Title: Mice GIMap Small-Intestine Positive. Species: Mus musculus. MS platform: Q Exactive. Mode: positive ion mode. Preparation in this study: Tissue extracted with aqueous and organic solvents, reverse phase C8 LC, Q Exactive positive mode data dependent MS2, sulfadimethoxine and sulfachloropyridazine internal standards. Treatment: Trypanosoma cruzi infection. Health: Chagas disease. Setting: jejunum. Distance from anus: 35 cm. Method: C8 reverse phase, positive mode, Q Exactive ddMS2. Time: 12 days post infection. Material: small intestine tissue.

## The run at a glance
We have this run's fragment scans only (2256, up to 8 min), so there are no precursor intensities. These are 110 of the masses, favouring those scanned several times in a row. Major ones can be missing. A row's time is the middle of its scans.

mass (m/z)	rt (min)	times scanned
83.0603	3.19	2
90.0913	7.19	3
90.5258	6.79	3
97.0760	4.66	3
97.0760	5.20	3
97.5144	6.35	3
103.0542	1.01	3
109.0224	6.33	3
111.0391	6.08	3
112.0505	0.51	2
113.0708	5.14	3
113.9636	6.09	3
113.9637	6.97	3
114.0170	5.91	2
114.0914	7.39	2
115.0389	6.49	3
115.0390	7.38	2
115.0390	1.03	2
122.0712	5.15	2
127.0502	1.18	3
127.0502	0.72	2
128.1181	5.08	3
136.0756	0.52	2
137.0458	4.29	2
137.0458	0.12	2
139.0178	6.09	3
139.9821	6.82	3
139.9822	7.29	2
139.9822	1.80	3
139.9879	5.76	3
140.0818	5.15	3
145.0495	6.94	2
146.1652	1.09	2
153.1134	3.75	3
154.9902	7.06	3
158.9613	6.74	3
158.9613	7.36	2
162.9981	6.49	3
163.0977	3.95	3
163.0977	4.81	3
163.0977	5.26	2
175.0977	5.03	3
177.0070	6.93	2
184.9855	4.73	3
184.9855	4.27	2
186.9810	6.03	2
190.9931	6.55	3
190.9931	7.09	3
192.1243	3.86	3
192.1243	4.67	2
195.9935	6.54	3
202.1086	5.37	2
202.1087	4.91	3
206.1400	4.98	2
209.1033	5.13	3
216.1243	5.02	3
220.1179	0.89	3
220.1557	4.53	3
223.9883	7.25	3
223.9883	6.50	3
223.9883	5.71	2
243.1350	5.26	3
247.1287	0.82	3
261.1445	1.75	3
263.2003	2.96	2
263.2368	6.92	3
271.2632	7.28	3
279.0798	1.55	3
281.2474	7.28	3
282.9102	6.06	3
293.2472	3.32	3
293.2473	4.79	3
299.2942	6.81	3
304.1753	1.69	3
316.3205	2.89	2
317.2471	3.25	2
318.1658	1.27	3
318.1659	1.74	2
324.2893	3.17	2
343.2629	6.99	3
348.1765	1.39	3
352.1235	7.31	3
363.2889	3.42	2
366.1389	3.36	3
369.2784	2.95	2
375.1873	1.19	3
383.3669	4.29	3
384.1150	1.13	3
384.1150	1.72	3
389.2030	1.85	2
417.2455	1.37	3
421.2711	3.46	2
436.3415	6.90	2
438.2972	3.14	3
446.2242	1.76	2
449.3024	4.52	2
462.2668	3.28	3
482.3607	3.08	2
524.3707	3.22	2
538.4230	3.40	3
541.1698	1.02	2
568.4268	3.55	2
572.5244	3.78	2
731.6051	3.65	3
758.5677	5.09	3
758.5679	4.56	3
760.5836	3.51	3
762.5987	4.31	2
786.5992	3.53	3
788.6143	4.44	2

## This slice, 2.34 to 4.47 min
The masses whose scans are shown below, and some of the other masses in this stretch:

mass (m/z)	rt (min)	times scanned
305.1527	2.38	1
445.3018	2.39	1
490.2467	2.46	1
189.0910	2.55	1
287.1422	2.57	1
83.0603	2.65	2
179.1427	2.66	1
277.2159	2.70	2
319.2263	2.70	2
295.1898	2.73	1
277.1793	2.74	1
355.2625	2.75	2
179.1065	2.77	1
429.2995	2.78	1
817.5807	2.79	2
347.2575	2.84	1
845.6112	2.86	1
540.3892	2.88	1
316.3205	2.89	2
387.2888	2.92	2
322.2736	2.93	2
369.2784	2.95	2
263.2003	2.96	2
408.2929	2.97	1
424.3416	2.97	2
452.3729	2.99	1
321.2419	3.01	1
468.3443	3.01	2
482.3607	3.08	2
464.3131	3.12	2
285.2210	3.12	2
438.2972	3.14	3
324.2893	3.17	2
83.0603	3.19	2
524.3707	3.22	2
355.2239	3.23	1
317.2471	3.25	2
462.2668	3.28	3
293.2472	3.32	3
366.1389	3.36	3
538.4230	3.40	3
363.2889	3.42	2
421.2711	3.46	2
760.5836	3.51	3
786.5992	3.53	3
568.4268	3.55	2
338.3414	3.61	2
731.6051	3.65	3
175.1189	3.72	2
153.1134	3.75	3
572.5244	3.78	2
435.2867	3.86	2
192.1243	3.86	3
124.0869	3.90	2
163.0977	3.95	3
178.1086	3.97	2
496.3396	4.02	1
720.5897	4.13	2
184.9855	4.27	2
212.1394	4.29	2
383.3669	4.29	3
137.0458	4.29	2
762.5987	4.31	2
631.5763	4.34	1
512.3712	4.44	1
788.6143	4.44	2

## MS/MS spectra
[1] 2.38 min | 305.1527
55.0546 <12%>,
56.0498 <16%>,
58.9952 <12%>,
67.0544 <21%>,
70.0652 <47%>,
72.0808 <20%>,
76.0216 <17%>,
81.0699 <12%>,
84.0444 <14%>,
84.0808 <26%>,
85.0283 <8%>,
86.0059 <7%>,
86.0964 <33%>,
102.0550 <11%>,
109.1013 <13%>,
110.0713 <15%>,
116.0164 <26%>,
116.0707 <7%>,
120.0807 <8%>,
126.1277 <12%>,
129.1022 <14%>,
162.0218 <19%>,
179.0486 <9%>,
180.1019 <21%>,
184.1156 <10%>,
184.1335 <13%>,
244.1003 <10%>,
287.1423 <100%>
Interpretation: Ion C13H25N2O4S+, likely [M+H]+ of C13H24N2O4S; structure open. Confidence 0.80.
Peak assignments: 55.0546 = C4H7+; 56.0498 = C3H6N+; 58.9952 = C2H3S+; 67.0544 = C5H7+; 70.0652 = C4H8N+; 72.0808 = C4H10N+; 76.0216 = C2H6NS+; 81.0699 = C6H9+; 84.0444 = C4H6NO+; 84.0808 = C5H10N+; 85.0283 = C4H5O2+; 86.0059 = C3H4NS+; 86.0964 = C5H12N+; 102.0550 = C4H8NO2+; 109.1013 = C8H13+; 116.0164 = C4H6NOS+; 116.0707 = C5H10NO2+; 120.0807 = C8H10N+; 126.1277 = C8H16N+; 129.1022 = C6H13N2O+; 162.0218 = C5H8NO3S+; 179.0486 = C5H11N2O3S+; 180.1019 = C10H14NO2+; 184.1156 = C10H18NS+; 184.1335 = C10H18NO2+; 244.1003 = C11H18NO3S+; 287.1423 = C13H23N2O3S+

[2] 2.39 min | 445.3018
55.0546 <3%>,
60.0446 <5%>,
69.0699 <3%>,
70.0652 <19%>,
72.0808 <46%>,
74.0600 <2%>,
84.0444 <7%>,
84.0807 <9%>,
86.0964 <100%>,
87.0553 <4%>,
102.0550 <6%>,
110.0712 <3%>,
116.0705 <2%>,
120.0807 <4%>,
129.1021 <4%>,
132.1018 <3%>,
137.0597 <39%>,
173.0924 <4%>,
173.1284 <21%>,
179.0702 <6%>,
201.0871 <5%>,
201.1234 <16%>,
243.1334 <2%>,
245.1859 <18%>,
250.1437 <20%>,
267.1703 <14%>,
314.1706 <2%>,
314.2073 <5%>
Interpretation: Ion C21H41N4O6+, likely [M+H]+ of C21H40N4O6; structure open. Confidence 0.98.
Peak assignments: 60.0446 = C2H6NO+; 70.0652 = C4H8N+; 72.0808 = C4H10N+; 84.0444 = C4H6NO+; 84.0807 = C5H10N+; 86.0964 = C5H12N+; 87.0553 = C3H7N2O+; 102.0550 = C4H8NO2+; 129.1021 = C6H13N2O+; 137.0597 = C8H9O2+; 173.0924 = C7H13N2O3+; 173.1284 = C8H17N2O2+; 179.0702 = C10H11O3+; 201.0871 = C8H13N2O4+; 201.1234 = C9H17N2O3+; 245.1859 = C12H25N2O3+; 267.1703 = C14H23N2O3+; 314.2073 = C15H28N3O4+

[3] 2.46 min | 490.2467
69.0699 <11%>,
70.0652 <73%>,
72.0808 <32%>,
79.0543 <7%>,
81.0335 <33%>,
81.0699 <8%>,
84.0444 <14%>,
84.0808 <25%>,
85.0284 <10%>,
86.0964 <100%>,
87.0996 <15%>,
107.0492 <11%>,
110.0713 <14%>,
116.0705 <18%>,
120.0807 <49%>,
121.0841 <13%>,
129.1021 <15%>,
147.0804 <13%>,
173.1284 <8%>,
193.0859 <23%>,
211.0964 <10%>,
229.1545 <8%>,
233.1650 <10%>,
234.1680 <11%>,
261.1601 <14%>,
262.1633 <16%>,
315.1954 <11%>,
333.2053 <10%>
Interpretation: Fragments with one fitting formula: 173.1284 C8H17N2O2+, 129.1021 C6H13N2O+, 120.0807 C8H10N+, 116.0705 C5H10NO2+, 110.0713 C5H8N3+, 107.0492 C7H7O+, 86.0964 C5H12N+, 85.0284 C4H5O2+, 84.0808 C5H10N+, 84.0444 C4H6NO+, 81.0699 C6H9+, 81.0335 C5H5O+, 79.0543 C6H7+, 72.0808 C4H10N+, 70.0652 C4H8N+, 69.0699 C5H9+. Often a marker: 120.0807 (phenylalanine immonium), 86.0964 (leucine or isoleucine immonium), 84.0808 (lysine or pipecolate immonium); isomers are possible.

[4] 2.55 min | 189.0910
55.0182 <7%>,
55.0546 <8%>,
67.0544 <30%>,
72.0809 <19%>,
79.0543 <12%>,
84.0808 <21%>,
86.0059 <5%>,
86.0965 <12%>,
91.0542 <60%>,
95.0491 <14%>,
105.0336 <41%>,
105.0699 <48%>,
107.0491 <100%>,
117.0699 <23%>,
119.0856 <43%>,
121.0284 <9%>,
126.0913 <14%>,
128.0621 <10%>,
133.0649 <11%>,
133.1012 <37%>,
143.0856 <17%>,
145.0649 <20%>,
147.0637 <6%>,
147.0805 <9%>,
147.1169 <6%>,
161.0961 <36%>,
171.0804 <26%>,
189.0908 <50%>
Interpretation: The ion is best explained as C12H13O2+.
Peak assignments: 55.0182 = C3H3O+; 55.0546 = C4H7+; 67.0544 = C5H7+; 79.0543 = C6H7+; 91.0542 = C7H7+; 95.0491 = C6H7O+; 105.0336 = C7H5O+; 105.0699 = C8H9+; 107.0491 = C7H7O+; 117.0699 = C9H9+; 119.0856 = C9H11+; 121.0284 = C7H5O2+; 128.0621 = C10H8+•; 133.0649 = C9H9O+; 133.1012 = C10H13+; 143.0856 = C11H11+; 145.0649 = C10H9O+; 147.0805 = C10H11O+; 161.0961 = C11H13O+; 171.0804 = C12H11O+; 189.0908 = precursor

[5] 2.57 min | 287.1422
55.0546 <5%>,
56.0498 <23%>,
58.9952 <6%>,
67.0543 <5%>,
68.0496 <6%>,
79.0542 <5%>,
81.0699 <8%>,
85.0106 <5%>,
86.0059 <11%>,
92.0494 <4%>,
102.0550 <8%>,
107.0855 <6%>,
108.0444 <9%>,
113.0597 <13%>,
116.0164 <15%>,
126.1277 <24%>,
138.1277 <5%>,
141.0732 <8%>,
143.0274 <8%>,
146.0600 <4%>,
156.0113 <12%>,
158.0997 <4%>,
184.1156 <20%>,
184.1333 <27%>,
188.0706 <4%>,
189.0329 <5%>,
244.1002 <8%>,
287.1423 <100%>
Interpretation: Best ion formula, uncertain: C13H23N2O3S+. Another ion of the same compound would help confirm this. Confidence 0.78.
Peak assignments: 55.0546 = C4H7+; 56.0498 = C3H6N+; 58.9952 = C2H3S+; 67.0543 = C5H7+; 68.0496 = C4H6N+; 79.0542 = C6H7+; 81.0699 = C6H9+; 85.0106 = C4H5S+; 86.0059 = C3H4NS+; 92.0494 = C6H6N+; 102.0550 = C4H8NO2+; 107.0855 = C8H11+; 108.0444 = C6H6NO+; 113.0597 = C6H9O2+; 116.0164 = C4H6NOS+; 126.1277 = C8H16N+; 138.1277 = C9H16N+; 141.0732 = C8H13S+; 143.0274 = C5H7N2OS+; 146.0600 = C9H8NO+; 156.0113 = C6H6NO2S+; 158.0997 = C8H16NS+; 184.1156 = C10H18NS+; 184.1333 = C10H18NO2+; 189.0329 = C6H9N2O3S+; 244.1002 = C11H18NO3S+; 287.1423 = precursor

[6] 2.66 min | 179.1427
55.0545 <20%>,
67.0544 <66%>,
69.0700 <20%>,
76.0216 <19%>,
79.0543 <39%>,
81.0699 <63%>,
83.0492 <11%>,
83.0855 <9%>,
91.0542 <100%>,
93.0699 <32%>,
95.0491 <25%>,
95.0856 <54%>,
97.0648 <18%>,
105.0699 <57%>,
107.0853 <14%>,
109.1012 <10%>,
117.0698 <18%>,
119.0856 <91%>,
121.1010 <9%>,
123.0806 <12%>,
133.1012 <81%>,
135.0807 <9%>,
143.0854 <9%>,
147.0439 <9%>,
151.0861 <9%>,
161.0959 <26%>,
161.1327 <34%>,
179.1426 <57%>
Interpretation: Ion formula C12H19O+; adduct and structure open. Confidence 1.00.
Peak assignments: 55.0545 = C4H7+; 67.0544 = C5H7+; 69.0700 = C5H9+; 79.0543 = C6H7+; 81.0699 = C6H9+; 83.0492 = C5H7O+; 83.0855 = C6H11+; 91.0542 = C7H7+; 93.0699 = C7H9+; 95.0491 = C6H7O+; 95.0856 = C7H11+; 97.0648 = C6H9O+; 105.0699 = C8H9+; 107.0853 = C8H11+; 109.1012 = C8H13+; 117.0698 = C9H9+; 119.0856 = C9H11+; 121.1010 = C9H13+; 123.0806 = C8H11O+; 133.1012 = C10H13+; 135.0807 = C9H11O+; 161.1327 = C12H17+; 179.1426 = precursor

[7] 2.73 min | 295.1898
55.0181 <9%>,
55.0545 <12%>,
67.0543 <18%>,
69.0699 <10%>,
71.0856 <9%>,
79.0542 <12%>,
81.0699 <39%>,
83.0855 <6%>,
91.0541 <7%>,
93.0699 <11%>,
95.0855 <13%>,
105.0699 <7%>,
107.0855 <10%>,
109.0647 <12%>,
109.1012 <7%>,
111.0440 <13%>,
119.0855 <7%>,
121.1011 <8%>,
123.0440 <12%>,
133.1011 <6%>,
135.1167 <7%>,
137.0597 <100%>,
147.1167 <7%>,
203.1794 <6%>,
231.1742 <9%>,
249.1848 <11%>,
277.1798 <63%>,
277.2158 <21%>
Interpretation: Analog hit: FA 18:2;O3 | [M+H-2H2O]+ | delta +1.9793 | +O -CH2. That gives C17H27O4+. The link is tentative.
Peak assignments: 55.0181 = C3H3O+; 55.0545 = C4H7+; 67.0543 = C5H7+; 69.0699 = C5H9+; 79.0542 = C6H7+; 81.0699 = C6H9+; 83.0855 = C6H11+; 91.0541 = C7H7+; 93.0699 = C7H9+; 95.0855 = C7H11+; 105.0699 = C8H9+; 107.0855 = C8H11+; 109.0647 = C7H9O+; 109.1012 = C8H13+; 111.0440 = C6H7O2+; 119.0855 = C9H11+; 121.1011 = C9H13+; 123.0440 = C7H7O2+; 133.1011 = C10H13+; 135.1167 = C10H15+; 137.0597 = C8H9O2+; 147.1167 = C11H15+; 231.1742 = C16H23O+; 249.1848 = C16H25O2+; 277.1798 = C17H25O3+

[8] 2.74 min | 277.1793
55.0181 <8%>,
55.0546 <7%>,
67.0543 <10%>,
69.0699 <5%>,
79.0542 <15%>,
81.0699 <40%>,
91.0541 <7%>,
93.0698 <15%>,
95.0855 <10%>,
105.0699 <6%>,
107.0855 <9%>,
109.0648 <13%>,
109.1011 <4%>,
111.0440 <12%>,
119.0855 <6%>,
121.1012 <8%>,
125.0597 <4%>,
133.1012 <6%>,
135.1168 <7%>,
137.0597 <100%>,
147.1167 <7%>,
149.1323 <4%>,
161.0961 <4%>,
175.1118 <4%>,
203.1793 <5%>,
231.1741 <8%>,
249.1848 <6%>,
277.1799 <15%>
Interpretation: Ion formula C17H25O3+; adduct and structure open. Confidence 1.00.
Peak assignments: 55.0181 = C3H3O+; 55.0546 = C4H7+; 67.0543 = C5H7+; 69.0699 = C5H9+; 79.0542 = C6H7+; 81.0699 = C6H9+; 91.0541 = C7H7+; 93.0698 = C7H9+; 95.0855 = C7H11+; 105.0699 = C8H9+; 107.0855 = C8H11+; 109.0648 = C7H9O+; 109.1011 = C8H13+; 111.0440 = C6H7O2+; 119.0855 = C9H11+; 121.1012 = C9H13+; 133.1012 = C10H13+; 135.1168 = C10H15+; 137.0597 = C8H9O2+; 147.1167 = C11H15+; 161.0961 = C11H13O+; 203.1793 = C15H23+; 231.1741 = C16H23O+; 249.1848 = C16H25O2+; 277.1799 = precursor

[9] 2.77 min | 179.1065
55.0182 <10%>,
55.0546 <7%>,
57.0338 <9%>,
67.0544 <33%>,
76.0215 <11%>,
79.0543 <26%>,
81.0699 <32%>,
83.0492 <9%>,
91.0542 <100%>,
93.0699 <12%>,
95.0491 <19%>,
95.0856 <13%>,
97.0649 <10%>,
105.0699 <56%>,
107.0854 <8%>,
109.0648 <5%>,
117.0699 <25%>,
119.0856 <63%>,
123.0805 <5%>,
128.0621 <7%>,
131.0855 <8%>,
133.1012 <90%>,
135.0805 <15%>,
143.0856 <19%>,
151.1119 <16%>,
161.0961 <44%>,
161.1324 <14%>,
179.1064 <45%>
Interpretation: Ion formula C11H15O2+; adduct and structure open. Confidence 1.00.
Peak assignments: 55.0182 = C3H3O+; 55.0546 = C4H7+; 57.0338 = C3H5O+; 67.0544 = C5H7+; 79.0543 = C6H7+; 81.0699 = C6H9+; 83.0492 = C5H7O+; 91.0542 = C7H7+; 93.0699 = C7H9+; 95.0491 = C6H7O+; 95.0856 = C7H11+; 97.0649 = C6H9O+; 105.0699 = C8H9+; 107.0854 = C8H11+; 109.0648 = C7H9O+; 117.0699 = C9H9+; 119.0856 = C9H11+; 123.0805 = C8H11O+; 131.0855 = C10H11+; 133.1012 = C10H13+; 135.0805 = C9H11O+; 143.0856 = C11H11+; 151.1119 = C10H15O+; 161.0961 = C11H13O+; 179.1064 = precursor

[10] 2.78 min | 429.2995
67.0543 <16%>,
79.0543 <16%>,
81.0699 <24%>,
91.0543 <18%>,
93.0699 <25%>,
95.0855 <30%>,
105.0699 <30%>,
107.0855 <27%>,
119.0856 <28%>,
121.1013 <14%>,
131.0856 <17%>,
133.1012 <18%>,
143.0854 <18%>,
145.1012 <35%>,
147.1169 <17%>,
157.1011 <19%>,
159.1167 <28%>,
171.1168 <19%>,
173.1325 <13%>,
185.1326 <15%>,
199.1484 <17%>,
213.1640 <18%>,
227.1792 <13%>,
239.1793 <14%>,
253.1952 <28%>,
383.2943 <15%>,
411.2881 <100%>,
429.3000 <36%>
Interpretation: Ion formula C27H41O4+; adduct and structure open. Confidence 1.00. Class: Steroids and steroid derivatives.
Peak assignments: 67.0543 = C5H7+; 79.0543 = C6H7+; 81.0699 = C6H9+; 91.0543 = C7H7+; 93.0699 = C7H9+; 95.0855 = C7H11+; 105.0699 = C8H9+; 107.0855 = C8H11+; 119.0856 = C9H11+; 121.1013 = C9H13+; 131.0856 = C10H11+; 133.1012 = C10H13+; 143.0854 = C11H11+; 145.1012 = C11H13+; 147.1169 = C11H15+; 157.1011 = C12H13+; 159.1167 = C12H15+; 171.1168 = C13H15+; 173.1325 = C13H17+; 185.1326 = C14H17+; 199.1484 = C15H19+; 213.1640 = C16H21+; 227.1792 = C17H23+; 239.1793 = C18H23+; 253.1952 = C19H25+; 383.2943 = C26H39O2+; 411.2881 = C27H39O3+; 429.3000 = precursor

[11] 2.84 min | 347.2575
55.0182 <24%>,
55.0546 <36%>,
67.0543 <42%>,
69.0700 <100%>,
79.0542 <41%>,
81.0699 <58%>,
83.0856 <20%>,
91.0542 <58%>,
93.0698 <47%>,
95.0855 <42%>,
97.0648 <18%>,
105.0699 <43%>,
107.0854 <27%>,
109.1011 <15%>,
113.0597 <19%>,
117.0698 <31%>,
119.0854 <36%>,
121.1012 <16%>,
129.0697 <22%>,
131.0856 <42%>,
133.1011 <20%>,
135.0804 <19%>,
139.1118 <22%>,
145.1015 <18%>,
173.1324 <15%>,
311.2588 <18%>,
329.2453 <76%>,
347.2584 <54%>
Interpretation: Ion formula C22H35O3+; adduct and structure open. Confidence 0.99.
Peak assignments: 55.0182 = C3H3O+; 55.0546 = C4H7+; 67.0543 = C5H7+; 69.0700 = C5H9+; 79.0542 = C6H7+; 81.0699 = C6H9+; 83.0856 = C6H11+; 91.0542 = C7H7+; 93.0698 = C7H9+; 95.0855 = C7H11+; 97.0648 = C6H9O+; 105.0699 = C8H9+; 107.0854 = C8H11+; 109.1011 = C8H13+; 113.0597 = C6H9O2+; 117.0698 = C9H9+; 119.0854 = C9H11+; 121.1012 = C9H13+; 129.0697 = C10H9+; 131.0856 = C10H11+; 133.1011 = C10H13+; 135.0804 = C9H11O+; 139.1118 = C9H15O+; 145.1015 = C11H13+; 173.1324 = C13H17+; 347.2584 = precursor
Possible structures (probability): CCCCCCC(O)C=CC1CCC(=O)C1CC=CCCCCC(=O)O as [M+H-H2O]+, p=0.06; misoprostol, CCCCC(C)(O)CC=CC1C(O)CC(=O)C1CCCCCCC(=O)OC as [M+H-2H2O]+, p=0.05; not listed, p=0.89

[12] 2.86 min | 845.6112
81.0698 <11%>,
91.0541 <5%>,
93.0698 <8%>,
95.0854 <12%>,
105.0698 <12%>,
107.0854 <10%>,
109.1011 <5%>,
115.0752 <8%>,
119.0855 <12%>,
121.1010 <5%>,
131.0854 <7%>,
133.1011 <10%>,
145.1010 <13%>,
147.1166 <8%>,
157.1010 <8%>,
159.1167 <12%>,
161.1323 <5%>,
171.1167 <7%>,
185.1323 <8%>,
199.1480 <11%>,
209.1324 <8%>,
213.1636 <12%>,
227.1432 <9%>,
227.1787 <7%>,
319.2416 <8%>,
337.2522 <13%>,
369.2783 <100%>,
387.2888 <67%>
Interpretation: Ion formula C50H85O10+; adduct and structure open. Confidence 0.97. Class: Steroids and steroid derivatives.
Peak assignments: 81.0698 = C6H9+; 91.0541 = C7H7+; 93.0698 = C7H9+; 95.0854 = C7H11+; 105.0698 = C8H9+; 107.0854 = C8H11+; 109.1011 = C8H13+; 115.0752 = C6H11O2+; 119.0855 = C9H11+; 121.1010 = C9H13+; 131.0854 = C10H11+; 133.1011 = C10H13+; 145.1010 = C11H13+; 147.1166 = C11H15+; 157.1010 = C12H13+; 159.1167 = C12H15+; 161.1323 = C12H17+; 171.1167 = C13H15+; 185.1323 = C14H17+; 199.1480 = C15H19+; 209.1324 = C16H17+; 213.1636 = C16H21+; 227.1432 = C16H19O+; 227.1787 = C17H23+; 319.2416 = C24H31+; 337.2522 = C24H33O+; 369.2783 = C25H37O2+; 387.2888 = C25H39O3+

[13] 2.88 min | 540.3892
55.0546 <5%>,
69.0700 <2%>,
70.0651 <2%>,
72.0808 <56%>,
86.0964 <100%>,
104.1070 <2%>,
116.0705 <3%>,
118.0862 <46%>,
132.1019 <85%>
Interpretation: Best ion formula, uncertain: C30H54NO7+. Another ion of the same compound would help confirm this. Confidence 0.61.
Peak assignments: 55.0546 = C4H7+; 72.0808 = C4H10N+; 86.0964 = C5H12N+; 118.0862 = C5H12NO2+; 132.1019 = C6H14NO2+

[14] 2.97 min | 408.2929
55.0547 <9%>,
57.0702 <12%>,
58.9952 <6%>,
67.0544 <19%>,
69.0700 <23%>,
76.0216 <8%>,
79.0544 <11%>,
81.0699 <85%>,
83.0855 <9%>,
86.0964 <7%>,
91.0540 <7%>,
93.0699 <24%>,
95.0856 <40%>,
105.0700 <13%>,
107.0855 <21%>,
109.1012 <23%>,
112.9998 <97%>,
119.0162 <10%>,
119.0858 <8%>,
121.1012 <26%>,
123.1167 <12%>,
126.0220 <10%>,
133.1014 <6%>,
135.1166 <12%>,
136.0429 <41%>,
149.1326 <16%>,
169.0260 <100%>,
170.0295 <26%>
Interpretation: Ion C24H42NO2S+, likely [M+H]+ of C24H41NO2S; structure open. A better scan would help confirm this. Confidence 0.84.
Peak assignments: 55.0547 = C4H7+; 57.0702 = C4H9+; 58.9952 = C2H3S+; 67.0544 = C5H7+; 69.0700 = C5H9+; 76.0216 = C2H6NS+; 79.0544 = C6H7+; 81.0699 = C6H9+; 83.0855 = C6H11+; 86.0964 = C5H12N+; 91.0540 = C7H7+; 93.0699 = C7H9+; 95.0856 = C7H11+; 105.0700 = C8H9+; 107.0855 = C8H11+; 109.1012 = C8H13+; 119.0162 = C4H7O2S+; 119.0858 = C9H11+; 121.1012 = C9H13+; 123.1167 = C9H15+; 133.1014 = C10H13+; 135.1166 = C10H15+; 136.0429 = C4H10NO2S+; 149.1326 = C11H17+
Possible structures for C24H41NO2S [M+H]+ (probability): COC(=O)C(N)CSCC=C(C)CCC=C(C)CCC=C(C)CCC=C(C)C, p=0.28; COC(=O)C(CS)NCC=C(C)CCC=C(C)CCC=C(C)CCC=C(C)C, p=0.03; COC(=O)C(N)CSC(C=C(C)CCC=C(C)C)CC=C(C)CCC=C(C)C, p=0.03; not listed, p=0.66

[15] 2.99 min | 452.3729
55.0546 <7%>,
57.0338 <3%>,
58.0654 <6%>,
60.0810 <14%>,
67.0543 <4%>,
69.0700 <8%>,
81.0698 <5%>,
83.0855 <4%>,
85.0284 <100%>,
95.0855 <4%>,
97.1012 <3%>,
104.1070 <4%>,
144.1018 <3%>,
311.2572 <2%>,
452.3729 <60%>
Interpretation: Ion formula C27H50NO4+; adduct and structure open. Confidence 1.00. Class: Fatty Acyls.
Peak assignments: 55.0546 = C4H7+; 58.0654 = C3H8N+; 60.0810 = C3H10N+; 69.0700 = C5H9+; 81.0698 = C6H9+; 83.0855 = C6H11+; 85.0284 = C4H5O2+; 95.0855 = C7H11+; 452.3729 = precursor

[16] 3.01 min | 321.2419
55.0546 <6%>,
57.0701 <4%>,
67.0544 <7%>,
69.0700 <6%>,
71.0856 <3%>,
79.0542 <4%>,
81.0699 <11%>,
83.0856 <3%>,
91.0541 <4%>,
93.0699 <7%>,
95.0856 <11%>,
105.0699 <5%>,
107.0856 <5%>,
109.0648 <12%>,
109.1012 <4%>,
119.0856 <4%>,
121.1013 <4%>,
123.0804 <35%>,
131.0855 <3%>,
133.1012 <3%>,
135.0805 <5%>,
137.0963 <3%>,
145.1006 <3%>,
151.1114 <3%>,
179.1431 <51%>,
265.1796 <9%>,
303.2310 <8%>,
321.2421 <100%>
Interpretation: Ion formula C20H33O3+; adduct and structure open. Confidence 1.00.
Peak assignments: 55.0546 = C4H7+; 57.0701 = C4H9+; 67.0544 = C5H7+; 69.0700 = C5H9+; 71.0856 = C5H11+; 79.0542 = C6H7+; 81.0699 = C6H9+; 83.0856 = C6H11+; 91.0541 = C7H7+; 93.0699 = C7H9+; 95.0856 = C7H11+; 105.0699 = C8H9+; 107.0856 = C8H11+; 109.0648 = C7H9O+; 109.1012 = C8H13+; 119.0856 = C9H11+; 121.1013 = C9H13+; 123.0804 = C8H11O+; 131.0855 = C10H11+; 133.1012 = C10H13+; 135.0805 = C9H11O+; 137.0963 = C9H13O+; 145.1006 = C11H13+; 151.1114 = C10H15O+; 179.1431 = C12H19O+; 265.1796 = C16H25O3+; 303.2310 = C20H31O2+; 321.2421 = precursor

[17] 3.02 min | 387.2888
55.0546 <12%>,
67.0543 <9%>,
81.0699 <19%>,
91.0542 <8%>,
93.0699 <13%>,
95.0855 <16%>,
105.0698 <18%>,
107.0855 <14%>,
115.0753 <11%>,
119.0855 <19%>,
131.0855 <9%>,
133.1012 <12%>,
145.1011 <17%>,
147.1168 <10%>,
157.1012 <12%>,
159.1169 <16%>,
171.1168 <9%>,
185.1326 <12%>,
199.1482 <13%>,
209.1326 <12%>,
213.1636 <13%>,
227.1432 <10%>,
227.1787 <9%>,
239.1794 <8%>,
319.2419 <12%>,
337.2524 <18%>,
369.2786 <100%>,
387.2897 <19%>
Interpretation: [M+H-2H2O]+ of C25H42O5; probably COC(=O)CCC(C)C1CCC2C3C(O)C(O)C4CC(O)CCC4(C)C3CCC12C or a near isomer. Confidence 0.80. Class: Steroids and steroid derivatives.
Peak assignments: 55.0546 = C4H7+; 67.0543 = C5H7+; 81.0699 = C6H9+; 91.0542 = C7H7+; 93.0699 = C7H9+; 95.0855 = C7H11+; 105.0698 = C8H9+; 107.0855 = C8H11+; 115.0753 = C6H11O2+; 119.0855 = C9H11+; 131.0855 = C10H11+; 133.1012 = C10H13+; 145.1011 = C11H13+; 147.1168 = C11H15+; 157.1012 = C12H13+; 159.1169 = C12H15+; 171.1168 = C13H15+; 185.1326 = C14H17+; 199.1482 = C15H19+; 209.1326 = C16H17+; 213.1636 = C16H21+; 227.1432 = C16H19O+; 227.1787 = C17H23+; 239.1794 = C18H23+; 319.2419 = C24H31+; 337.2524 = C24H33O+; 369.2786 = C25H37O2+; 387.2897 = precursor
Possible structures (probability): COC(=O)CCC(C)C1CCC2C3C(O)C(O)C4CC(O)CCC4(C)C3CCC12C as [M+H-2H2O]+, p=0.22; COC(=O)CCC(C)C1CCC2C3C(O)CC4(O)CC(O)CCC4(C)C3CCC12C as [M+H-2H2O]+, p=0.08; COC(=O)CCC(C)C1CCC2C3CC(=O)C4CC(O)CCC4(C)C3CCC12C as [M+H-H2O]+, p=0.04; not listed, p=0.66

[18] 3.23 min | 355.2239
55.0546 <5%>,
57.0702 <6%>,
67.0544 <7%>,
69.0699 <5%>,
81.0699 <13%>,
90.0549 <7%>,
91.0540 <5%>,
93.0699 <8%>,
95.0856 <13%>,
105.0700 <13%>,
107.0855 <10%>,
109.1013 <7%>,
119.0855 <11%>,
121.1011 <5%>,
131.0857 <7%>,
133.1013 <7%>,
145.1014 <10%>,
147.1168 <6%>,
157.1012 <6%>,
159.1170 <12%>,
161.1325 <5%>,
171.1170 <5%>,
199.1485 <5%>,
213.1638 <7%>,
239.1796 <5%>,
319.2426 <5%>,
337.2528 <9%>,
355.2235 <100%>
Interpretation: Best ion formula, uncertain: C21H32NaO3+. Confidence 0.76.
Peak assignments: 55.0546 = C4H7+; 57.0702 = C4H9+; 67.0544 = C5H7+; 69.0699 = C5H9+; 81.0699 = C6H9+; 91.0540 = C7H7+; 93.0699 = C7H9+; 95.0856 = C7H11+; 105.0700 = C8H9+; 107.0855 = C8H11+; 109.1013 = C8H13+; 119.0855 = C9H11+; 121.1011 = C9H13+; 131.0857 = C10H11+; 133.1013 = C10H13+; 145.1014 = C11H13+; 147.1168 = C11H15+; 157.1012 = C12H13+; 159.1170 = C12H15+; 161.1325 = C12H17+; 171.1170 = C13H15+; 199.1485 = C15H19+; 213.1638 = C16H21+; 239.1796 = C18H23+; 355.2235 = precursor

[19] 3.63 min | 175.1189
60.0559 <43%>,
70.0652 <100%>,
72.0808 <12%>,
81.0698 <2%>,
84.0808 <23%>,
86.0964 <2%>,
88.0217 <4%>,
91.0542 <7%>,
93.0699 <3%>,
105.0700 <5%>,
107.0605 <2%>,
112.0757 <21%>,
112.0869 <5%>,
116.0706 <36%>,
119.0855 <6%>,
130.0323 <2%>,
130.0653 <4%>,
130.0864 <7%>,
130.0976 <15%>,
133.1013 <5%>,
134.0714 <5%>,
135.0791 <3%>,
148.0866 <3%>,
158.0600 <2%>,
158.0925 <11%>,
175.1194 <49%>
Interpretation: [M+H]+ of C6H14N4O2. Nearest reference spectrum Arginine, NC(N)=NCCCC(N)C(=O)O; the fit is partial, so an isomer is as likely. (Carboxylic acids and derivatives).
Peak assignments: 70.0652 = C4H8N+; 72.0808 = C4H10N+; 112.0869 = C5H10N3+; 116.0706 = C5H10NO2+; 130.0976 = C5H12N3O+; 158.0925 = C6H12N3O2+; 175.1194 = precursor

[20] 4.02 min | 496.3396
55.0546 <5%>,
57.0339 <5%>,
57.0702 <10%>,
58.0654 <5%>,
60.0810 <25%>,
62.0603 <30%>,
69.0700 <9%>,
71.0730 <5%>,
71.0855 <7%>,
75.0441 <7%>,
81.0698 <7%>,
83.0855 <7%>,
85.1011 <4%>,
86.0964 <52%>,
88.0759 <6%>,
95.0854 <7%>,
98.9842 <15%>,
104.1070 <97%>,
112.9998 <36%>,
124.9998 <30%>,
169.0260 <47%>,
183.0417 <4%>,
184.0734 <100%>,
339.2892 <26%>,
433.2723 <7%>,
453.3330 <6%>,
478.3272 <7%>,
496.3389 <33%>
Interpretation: Level 3: LPC 16:0 | C24H50NO7P | [M+H]+. Branching and the place of the chain on the backbone are not determined.
Peak assignments: 55.0546 = C4H7+; 57.0339 = C3H5O+; 57.0702 = C4H9+; 58.0654 = C3H8N+; 60.0810 = C3H10N+; 62.0603 = C2H8NO+; 69.0700 = C5H9+; 71.0855 = C5H11+; 75.0441 = C3H7O2+; 81.0698 = C6H9+; 83.0855 = C6H11+; 85.1011 = C6H13+; 86.0964 = C5H12N+; 88.0759 = C4H10NO+; 95.0854 = C7H11+; 98.9842 = H4O4P+; 104.1070 = C5H14NO+; 112.9998 = CH6O4P+; 124.9998 = C2H6O4P+; 169.0260 = C4H10O5P+; 183.0417 = C5H12O5P+; 184.0734 = C5H15NO4P+; 339.2892 = C21H39O3+; 433.2723 = C22H42O6P+; 453.3330 = C23H50O6P+; 496.3389 = precursor

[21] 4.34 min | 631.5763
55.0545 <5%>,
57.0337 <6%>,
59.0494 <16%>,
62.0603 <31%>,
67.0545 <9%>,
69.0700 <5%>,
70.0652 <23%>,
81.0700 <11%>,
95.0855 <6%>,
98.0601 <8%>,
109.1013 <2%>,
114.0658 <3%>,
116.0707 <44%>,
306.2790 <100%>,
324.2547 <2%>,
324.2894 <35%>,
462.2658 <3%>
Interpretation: Formula candidates: C40H75N2O3+, score 0.56. Assuming C40H75N2O3+: assigned ions: 324.2894 C20H38NO2+, 306.2790 C20H36NO+, 116.0707 C5H10NO2+, 98.0601 C5H8NO+, 95.0855 C7H11+, 81.0700 C6H9+, 70.0652 C4H8N+, 69.0700 C5H9+, 67.0545 C5H7+, 62.0603 C2H8NO+, 59.0494 C3H7O+, 57.0337 C3H5O+, 55.0545 C4H7+.

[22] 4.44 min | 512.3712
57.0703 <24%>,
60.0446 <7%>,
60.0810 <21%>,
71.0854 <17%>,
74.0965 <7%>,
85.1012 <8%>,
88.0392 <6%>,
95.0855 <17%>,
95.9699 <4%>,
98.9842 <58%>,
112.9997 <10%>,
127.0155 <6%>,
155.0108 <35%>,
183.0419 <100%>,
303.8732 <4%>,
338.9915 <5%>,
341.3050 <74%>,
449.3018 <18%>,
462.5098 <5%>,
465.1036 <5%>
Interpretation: Best ion formula, uncertain: C25H55NO7P+. Confidence 0.66.
Peak assignments: 57.0703 = C4H9+; 71.0854 = C5H11+; 85.1012 = C6H13+; 95.0855 = C7H11+; 98.9842 = H4O4P+; 112.9997 = CH6O4P+; 127.0155 = C2H8O4P+; 155.0108 = C3H8O5P+; 183.0419 = C5H12O5P+; 341.3050 = C21H41O3+; 449.3018 = C23H46O6P+

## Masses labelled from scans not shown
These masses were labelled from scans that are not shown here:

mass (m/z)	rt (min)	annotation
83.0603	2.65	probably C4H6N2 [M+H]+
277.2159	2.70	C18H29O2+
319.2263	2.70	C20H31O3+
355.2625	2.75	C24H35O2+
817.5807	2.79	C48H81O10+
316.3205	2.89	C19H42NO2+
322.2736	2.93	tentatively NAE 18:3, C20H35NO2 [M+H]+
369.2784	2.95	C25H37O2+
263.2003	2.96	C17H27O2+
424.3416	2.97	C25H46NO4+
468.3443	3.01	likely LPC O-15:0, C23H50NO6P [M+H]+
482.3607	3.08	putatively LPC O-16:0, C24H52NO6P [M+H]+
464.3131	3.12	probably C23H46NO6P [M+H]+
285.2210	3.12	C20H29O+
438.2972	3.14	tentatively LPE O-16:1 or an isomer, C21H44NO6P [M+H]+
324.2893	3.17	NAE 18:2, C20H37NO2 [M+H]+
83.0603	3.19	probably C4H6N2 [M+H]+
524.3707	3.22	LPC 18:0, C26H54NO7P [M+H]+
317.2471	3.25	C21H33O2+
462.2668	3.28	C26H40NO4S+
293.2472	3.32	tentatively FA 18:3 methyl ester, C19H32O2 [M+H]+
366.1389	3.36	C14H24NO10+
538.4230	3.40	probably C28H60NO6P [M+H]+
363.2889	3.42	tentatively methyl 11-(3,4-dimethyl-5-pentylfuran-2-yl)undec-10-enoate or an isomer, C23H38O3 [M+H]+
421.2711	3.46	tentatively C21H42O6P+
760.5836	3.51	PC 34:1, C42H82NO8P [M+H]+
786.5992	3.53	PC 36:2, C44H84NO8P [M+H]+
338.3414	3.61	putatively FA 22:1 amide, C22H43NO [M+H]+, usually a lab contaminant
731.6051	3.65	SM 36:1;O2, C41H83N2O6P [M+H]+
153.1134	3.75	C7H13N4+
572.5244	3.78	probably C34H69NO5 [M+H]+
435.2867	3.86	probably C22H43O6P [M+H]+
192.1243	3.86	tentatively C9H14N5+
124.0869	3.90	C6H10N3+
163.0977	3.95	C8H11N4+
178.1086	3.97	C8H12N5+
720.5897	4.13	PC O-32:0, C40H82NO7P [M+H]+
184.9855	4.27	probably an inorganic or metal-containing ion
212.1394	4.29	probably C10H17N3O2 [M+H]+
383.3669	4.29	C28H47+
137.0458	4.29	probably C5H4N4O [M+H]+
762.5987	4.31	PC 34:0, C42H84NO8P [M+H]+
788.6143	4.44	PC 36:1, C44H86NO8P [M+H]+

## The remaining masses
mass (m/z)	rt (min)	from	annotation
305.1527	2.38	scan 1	probably C13H24N2O4S [M+H]+
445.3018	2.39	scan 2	probably C21H40N4O6 [M+H]+
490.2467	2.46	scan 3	unknown
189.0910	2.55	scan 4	C12H13O2+
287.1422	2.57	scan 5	tentatively C13H23N2O3S+
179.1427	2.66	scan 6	C12H19O+
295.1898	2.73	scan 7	C17H27O4+
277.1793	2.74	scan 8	C17H25O3+
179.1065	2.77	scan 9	C11H15O2+
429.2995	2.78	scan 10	C27H41O4+
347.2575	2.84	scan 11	C22H35O3+
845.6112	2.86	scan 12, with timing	probably [2M+H]+ of the molecule that gives 387.2888 (C25H42O5)
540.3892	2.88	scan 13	tentatively C30H54NO7+
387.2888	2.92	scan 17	likely COC(=O)CCC(C)C1CCC2C3C(O)C(O)C4CC(O)CCC4(C)C3CCC12C or an isomer, C25H42O5 [M+H-2H2O]+
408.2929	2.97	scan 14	probably C24H41NO2S [M+H]+
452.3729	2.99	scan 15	C27H50NO4+
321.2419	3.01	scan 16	C20H33O3+
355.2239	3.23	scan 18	tentatively C21H32NaO3+
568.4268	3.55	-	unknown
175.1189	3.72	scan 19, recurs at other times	tentatively Arginine or an isomer, C6H14N4O2 [M+H]+ (perhaps background, or a peak's tail)
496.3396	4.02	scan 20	LPC 16:0, C24H50NO7P [M+H]+
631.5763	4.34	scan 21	unknown
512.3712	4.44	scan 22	tentatively C25H55NO7P+

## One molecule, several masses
- At 2.92 min, 2 masses probably come from one molecule, likely COC(=O)CCC(C)C1CCC2C3C(O)C(O)C4CC(O)CCC4(C)C3CCC12C or an isomer (C25H42O5): 387.2888 [M+H-2H2O]+ and 845.6112 [2M+H]+.